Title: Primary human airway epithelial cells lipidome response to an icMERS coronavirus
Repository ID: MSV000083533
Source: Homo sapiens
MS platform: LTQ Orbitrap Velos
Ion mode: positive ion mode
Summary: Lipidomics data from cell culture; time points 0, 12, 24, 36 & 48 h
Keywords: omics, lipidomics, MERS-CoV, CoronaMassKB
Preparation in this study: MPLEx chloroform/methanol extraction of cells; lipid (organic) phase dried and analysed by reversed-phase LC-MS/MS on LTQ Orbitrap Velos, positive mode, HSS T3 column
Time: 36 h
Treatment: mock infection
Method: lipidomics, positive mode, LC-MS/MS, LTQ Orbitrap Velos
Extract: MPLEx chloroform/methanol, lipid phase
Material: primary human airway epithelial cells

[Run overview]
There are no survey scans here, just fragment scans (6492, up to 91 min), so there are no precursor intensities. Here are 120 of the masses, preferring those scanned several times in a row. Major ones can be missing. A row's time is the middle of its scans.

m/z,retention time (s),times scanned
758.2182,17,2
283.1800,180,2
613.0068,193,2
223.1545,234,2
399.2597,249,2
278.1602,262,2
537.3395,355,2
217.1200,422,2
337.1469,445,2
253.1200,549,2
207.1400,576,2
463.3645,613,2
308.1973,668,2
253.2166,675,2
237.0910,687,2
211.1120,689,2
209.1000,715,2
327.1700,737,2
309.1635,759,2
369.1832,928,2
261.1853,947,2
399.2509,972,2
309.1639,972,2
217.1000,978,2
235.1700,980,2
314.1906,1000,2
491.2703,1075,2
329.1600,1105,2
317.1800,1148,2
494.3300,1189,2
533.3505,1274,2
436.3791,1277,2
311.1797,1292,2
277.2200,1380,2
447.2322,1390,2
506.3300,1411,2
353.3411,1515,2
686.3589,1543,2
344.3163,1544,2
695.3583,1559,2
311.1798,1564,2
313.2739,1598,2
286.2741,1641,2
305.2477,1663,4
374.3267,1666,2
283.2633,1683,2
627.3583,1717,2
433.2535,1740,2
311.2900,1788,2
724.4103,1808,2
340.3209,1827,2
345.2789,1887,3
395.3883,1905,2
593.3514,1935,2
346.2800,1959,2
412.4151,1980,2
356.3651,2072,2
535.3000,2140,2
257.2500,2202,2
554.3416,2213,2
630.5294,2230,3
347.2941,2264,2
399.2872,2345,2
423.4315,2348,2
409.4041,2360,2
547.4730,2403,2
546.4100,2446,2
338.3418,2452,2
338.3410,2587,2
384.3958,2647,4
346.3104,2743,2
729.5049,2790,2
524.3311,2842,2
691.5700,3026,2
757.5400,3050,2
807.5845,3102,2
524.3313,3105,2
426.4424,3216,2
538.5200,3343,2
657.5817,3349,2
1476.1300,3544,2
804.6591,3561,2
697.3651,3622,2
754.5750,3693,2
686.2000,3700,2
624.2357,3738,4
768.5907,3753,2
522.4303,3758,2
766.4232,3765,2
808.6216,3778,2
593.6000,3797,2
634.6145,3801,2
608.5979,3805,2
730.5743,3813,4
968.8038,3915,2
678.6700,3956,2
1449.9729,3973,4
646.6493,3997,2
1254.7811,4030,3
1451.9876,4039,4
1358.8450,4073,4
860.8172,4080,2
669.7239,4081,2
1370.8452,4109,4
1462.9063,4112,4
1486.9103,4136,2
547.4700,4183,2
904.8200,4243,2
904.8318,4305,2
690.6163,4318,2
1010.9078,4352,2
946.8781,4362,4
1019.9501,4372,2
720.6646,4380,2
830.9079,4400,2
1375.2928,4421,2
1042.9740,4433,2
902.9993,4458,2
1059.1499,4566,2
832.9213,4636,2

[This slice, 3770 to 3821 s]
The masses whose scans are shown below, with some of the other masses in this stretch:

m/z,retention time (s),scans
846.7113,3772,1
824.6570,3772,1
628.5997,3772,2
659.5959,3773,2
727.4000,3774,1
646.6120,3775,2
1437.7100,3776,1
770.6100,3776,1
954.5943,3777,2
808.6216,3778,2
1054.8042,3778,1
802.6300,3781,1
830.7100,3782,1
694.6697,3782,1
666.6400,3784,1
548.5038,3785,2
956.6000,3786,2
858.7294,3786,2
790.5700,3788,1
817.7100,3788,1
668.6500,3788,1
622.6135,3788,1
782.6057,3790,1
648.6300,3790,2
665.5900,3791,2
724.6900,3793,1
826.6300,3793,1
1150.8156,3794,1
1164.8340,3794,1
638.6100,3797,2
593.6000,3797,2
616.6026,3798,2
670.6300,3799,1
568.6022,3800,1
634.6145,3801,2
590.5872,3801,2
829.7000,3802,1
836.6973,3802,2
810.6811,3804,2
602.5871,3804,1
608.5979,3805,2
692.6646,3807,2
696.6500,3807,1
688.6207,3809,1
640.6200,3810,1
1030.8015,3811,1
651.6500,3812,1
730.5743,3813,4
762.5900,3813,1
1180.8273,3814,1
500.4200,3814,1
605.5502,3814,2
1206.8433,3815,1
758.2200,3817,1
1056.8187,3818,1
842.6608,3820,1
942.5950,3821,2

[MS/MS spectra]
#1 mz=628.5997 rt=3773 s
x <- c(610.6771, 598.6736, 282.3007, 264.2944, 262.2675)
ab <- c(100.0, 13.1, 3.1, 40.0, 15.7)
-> Ion formula C42H78NO2+; adduct and structure open. A better scan would help confirm this. Some main peaks are unassigned, so the spectrum may be mixed.

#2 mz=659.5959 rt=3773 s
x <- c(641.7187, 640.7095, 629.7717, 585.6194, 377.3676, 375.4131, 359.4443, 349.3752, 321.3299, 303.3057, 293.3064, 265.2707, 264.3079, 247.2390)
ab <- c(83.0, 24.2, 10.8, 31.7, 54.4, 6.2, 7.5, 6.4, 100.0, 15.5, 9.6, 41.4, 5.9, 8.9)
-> Ion formula C43H79O4+; adduct and structure open. A better scan would help confirm this.

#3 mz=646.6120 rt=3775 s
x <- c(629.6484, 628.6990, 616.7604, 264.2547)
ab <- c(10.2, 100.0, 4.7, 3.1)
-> Likely inorganic or metal-containing ion.

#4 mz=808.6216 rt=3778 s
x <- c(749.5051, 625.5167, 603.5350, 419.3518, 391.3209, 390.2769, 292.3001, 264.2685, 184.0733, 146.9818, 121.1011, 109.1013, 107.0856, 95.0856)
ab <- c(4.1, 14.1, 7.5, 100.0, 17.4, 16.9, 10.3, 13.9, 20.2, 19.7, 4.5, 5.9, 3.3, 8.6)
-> C47H87NO7P+; most likely C47H88NO8P as [M+H-H2O]+. No structure assigned. A better scan would help confirm this.
Annotated peaks: 95.0856: C7H11+ | 109.1013: C8H13+ | 121.1011: C9H13+ | 184.0733: C5H15NO4P+ | 264.2685: C18H34N+ | 292.3001: C20H38N+ | 390.2769: C20H41NO4P+ | 391.3209: C25H43O3+ | 419.3518: C27H47O3+ | 603.5350: C39H71O4+

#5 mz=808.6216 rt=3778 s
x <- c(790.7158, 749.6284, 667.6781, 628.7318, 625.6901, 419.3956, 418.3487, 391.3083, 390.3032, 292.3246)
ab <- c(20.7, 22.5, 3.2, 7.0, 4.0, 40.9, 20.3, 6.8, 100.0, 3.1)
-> C47H87NO7P+; most likely C47H88NO8P as [M+H-H2O]+. No structure assigned.
Annotated peaks: 418.3487: C30H44N+

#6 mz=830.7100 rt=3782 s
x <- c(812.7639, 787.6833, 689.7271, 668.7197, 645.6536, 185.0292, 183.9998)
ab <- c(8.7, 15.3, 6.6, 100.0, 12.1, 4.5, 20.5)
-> A weak lead: SM 42:2;O2, C47H93N2O6P, [M+NH4]+. Another ion of the same compound would help confirm this.
Annotated peaks: 645.6536: C44H85O2+ | 689.7271: C46H93N2O+

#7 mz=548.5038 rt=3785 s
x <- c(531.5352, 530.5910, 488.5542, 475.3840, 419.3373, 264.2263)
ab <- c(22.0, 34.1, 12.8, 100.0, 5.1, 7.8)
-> Ion formula probably C35H66NO3+. A better scan would help confirm this. Some main peaks are unassigned, so the spectrum may be mixed.

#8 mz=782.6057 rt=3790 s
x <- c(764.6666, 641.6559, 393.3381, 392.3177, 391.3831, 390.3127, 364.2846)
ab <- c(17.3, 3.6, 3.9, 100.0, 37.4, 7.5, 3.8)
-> Ion formula probably C45H85NO7P+.
Annotated peaks: 390.3127: C21H45NO3P+ | 392.3177: C24H42NO3+

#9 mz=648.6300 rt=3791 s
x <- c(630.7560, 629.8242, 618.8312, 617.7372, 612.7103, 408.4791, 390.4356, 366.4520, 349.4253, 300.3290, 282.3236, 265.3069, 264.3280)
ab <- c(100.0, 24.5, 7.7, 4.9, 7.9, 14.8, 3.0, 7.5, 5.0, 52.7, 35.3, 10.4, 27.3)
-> Ion formula C42H82NO3+; adduct and structure open. A better scan would help confirm this.

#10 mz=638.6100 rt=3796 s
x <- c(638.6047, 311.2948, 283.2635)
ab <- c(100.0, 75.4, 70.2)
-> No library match. Candidate ion formulas, none certain: C40H80NO4+, score 0.66. Assuming C40H80NO4+: assigned ions: 311.2948 C20H39O2+, 283.2635 C18H35O2+.

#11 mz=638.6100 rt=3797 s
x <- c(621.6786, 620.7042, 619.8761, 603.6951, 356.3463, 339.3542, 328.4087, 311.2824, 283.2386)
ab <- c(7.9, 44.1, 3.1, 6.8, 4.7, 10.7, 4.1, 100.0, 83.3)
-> Ion formula probably C40H80NO4+. A better scan would help confirm this.

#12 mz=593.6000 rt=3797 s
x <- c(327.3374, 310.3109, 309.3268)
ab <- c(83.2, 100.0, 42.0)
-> [M+H]+ of C38H76N2O2; probably CCCCCCCCCCCCCCCCCC(=O)NCCNC(=O)CCCCCCCCCCCCCCCCC or a near isomer. Likely class: Fatty Acyls.
Annotated peaks: 309.3268: C20H41N2+ | 310.3109: C20H40NO+ | 327.3374: C20H43N2O+

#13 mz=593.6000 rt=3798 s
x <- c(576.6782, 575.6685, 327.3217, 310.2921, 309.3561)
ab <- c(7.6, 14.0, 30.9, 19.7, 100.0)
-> Ion formula C38H77N2O2+; adduct and structure open. A better scan would help confirm this. Some main peaks are unassigned, so the spectrum may be mixed.

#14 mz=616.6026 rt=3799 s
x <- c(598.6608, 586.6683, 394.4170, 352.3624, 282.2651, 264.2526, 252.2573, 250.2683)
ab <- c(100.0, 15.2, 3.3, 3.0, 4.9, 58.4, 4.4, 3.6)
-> Ion formula C41H78NO2+; adduct and structure open. A better scan would help confirm this. Some main peaks are unassigned, so the spectrum may be mixed.

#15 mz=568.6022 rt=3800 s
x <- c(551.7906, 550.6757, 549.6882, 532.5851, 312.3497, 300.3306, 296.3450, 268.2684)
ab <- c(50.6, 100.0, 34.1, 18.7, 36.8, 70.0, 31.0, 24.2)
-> Ion formula probably C37H78NO2+.

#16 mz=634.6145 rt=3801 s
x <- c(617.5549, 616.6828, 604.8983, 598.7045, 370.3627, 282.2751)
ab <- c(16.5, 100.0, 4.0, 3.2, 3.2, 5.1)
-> Ion formula C41H80NO3+; adduct and structure open. A better scan would help confirm this.

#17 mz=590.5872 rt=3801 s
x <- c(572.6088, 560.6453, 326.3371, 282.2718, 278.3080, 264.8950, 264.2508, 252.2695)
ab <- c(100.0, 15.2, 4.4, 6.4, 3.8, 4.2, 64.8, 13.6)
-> Likely inorganic or metal-containing ion.

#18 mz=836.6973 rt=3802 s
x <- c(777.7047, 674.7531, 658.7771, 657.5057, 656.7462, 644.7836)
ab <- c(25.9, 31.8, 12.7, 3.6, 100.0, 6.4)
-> Ion formula C50H94NO8+; adduct and structure open. A better scan would help confirm this. Some main peaks are unassigned, so the spectrum may be mixed.

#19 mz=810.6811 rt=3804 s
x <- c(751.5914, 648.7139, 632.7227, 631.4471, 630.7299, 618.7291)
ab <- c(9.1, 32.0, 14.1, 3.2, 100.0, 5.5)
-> Ion formula C48H92NO8+; adduct and structure open. A better scan would help confirm this. Some main peaks are unassigned, so the spectrum may be mixed.

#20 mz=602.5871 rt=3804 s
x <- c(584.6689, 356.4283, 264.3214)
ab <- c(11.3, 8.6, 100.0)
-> Ion formula probably C40H76NO2+. A better scan would help confirm this. Some main peaks are unassigned, so the spectrum may be mixed.

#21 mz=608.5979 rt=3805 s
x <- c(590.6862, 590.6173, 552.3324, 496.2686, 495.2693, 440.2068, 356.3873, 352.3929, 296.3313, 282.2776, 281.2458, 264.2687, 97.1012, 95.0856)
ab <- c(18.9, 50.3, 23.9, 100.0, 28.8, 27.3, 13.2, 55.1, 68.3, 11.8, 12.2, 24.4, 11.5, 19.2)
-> Ion formula C39H78NO3+; adduct and structure open.

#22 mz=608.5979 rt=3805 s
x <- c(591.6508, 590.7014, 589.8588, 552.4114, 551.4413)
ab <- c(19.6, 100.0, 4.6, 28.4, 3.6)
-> Ion formula C39H78NO3+; adduct and structure open. A better scan would help confirm this.

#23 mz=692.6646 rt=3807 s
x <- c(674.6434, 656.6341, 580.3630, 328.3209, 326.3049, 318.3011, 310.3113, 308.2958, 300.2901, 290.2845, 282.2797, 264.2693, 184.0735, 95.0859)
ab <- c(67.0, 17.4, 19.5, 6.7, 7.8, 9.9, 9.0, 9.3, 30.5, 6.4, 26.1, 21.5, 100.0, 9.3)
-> Likely inorganic or metal-containing ion. A better scan would help confirm this.

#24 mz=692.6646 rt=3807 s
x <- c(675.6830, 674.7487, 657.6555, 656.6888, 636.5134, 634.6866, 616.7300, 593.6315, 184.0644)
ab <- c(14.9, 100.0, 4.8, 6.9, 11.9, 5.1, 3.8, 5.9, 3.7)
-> Likely inorganic or metal-containing ion.

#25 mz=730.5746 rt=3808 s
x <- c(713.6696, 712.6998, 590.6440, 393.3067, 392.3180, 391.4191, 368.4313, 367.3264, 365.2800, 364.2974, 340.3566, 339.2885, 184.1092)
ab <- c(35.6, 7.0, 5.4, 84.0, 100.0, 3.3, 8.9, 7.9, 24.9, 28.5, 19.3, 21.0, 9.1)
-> Ion formula C41H81NO7P+; adduct and structure open. Likely class: Glycerophospholipids. A better scan would help confirm this.
Annotated peaks: 184.1092: C6H19NO3P+ | 339.2885: C21H39O3+ | 340.3566: C22H46NO+ | 364.2974: C19H43NO3P+ | 392.3180: C24H42NO3+

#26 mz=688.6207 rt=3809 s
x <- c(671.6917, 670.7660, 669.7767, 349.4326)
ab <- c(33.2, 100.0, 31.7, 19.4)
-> Likely inorganic or metal-containing ion.

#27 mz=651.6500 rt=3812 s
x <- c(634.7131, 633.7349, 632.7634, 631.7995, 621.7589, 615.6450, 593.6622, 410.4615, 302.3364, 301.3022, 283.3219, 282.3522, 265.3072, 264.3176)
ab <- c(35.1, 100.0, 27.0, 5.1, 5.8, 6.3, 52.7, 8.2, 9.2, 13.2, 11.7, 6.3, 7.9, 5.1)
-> Likely inorganic or metal-containing ion.

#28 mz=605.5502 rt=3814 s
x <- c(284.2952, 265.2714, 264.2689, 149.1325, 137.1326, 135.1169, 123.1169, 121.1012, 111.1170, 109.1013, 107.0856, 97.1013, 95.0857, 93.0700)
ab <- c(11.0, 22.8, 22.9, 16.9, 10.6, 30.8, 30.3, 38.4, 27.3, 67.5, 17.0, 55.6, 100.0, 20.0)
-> C39H73O4+; most likely C39H74O5 as [M+H-H2O]+. No structure assigned. Likely class: Glycerolipids.
Annotated peaks: 93.0700: C7H9+ | 95.0857: C7H11+ | 97.1013: C7H13+ | 107.0856: C8H11+ | 109.1013: C8H13+ | 111.1170: C8H15+ | 121.1012: C9H13+ | 123.1169: C9H15+ | 135.1169: C10H15+ | 137.1326: C10H17+ | 149.1325: C11H17+

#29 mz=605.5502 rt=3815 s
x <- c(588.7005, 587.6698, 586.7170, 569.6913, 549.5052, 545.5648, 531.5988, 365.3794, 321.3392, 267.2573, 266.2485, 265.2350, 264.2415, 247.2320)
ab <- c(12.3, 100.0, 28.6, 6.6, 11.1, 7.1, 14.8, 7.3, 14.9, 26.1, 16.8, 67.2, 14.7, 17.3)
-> Ion formula C39H73O4+; adduct and structure open. A better scan would help confirm this.

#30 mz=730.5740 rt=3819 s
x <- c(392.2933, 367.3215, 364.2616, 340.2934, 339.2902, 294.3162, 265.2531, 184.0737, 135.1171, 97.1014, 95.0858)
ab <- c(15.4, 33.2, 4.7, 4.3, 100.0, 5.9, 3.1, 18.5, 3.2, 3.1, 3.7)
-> Ion formula C41H81NO7P+; adduct and structure open. Likely class: Glycerophospholipids.
Annotated peaks: 184.0737: C5H15NO4P+ | 294.3162: C20H40N+ | 339.2902: C21H39O3+ | 364.2616: C18H39NO4P+ | 367.3215: C23H43O3+

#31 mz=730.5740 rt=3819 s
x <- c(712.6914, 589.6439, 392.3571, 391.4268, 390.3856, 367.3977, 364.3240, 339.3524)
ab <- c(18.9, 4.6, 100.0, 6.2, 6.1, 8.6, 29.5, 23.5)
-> Ion formula C41H81NO7P+; adduct and structure open. Likely class: Glycerophospholipids. A better scan would help confirm this.

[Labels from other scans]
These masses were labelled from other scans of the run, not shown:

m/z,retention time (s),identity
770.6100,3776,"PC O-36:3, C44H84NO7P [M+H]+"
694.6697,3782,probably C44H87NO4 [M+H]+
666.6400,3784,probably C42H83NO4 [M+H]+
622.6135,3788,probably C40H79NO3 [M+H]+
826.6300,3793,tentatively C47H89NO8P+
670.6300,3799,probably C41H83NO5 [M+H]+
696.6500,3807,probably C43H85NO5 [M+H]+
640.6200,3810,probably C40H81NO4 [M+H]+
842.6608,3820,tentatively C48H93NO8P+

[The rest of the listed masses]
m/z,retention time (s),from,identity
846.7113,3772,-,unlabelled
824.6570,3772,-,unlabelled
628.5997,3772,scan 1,probably C42H78NO2+ (the spectrum may be mixed)
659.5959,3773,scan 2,probably C43H79O4+
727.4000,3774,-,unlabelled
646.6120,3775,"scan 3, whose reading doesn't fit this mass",unlabelled
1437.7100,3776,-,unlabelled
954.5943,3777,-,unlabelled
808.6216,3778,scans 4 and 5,probably C47H88NO8P [M+H-H2O]+
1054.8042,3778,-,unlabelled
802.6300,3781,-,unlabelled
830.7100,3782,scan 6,"tentatively SM 42:2;O2, C47H93N2O6P [M+NH4]+"
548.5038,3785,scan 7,tentatively C35H66NO3+ (the spectrum may be mixed)
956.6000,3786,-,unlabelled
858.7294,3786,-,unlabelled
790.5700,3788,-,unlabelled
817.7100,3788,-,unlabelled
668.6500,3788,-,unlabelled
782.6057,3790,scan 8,tentatively C45H85NO7P+
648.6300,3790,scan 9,probably C42H82NO3+
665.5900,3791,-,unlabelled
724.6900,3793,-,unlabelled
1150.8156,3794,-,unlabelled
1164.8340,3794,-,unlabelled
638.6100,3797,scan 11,tentatively C40H80NO4+
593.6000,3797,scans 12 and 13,"likely CCCCCCCCCCCCCCCCCC(=O)NCCNC(=O)CCCCCCCCCCCCCCCCC or an isomer, C38H76N2O2 [M+H]+, usually a lab contaminant"
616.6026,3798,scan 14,probably C41H78NO2+ (the spectrum may be mixed)
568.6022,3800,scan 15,tentatively C37H78NO2+
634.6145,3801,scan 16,probably C41H80NO3+
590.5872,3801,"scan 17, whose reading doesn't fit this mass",unlabelled
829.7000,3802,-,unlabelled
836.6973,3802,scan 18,probably C50H94NO8+ (the spectrum may be mixed)
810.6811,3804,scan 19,probably C48H92NO8+ (the spectrum may be mixed)
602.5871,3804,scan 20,tentatively C40H76NO2+ (the spectrum may be mixed)
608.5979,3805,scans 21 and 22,probably C39H78NO3+
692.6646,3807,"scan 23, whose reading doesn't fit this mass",unlabelled
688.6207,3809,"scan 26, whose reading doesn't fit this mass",unlabelled
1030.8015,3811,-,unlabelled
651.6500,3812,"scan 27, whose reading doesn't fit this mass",unlabelled
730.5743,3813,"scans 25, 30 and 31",probably C41H81NO7P+
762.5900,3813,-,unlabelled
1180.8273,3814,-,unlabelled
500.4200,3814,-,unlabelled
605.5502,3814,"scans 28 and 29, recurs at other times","probably C39H74O5 [M+H-H2O]+ (perhaps background, or a peak's tail)"
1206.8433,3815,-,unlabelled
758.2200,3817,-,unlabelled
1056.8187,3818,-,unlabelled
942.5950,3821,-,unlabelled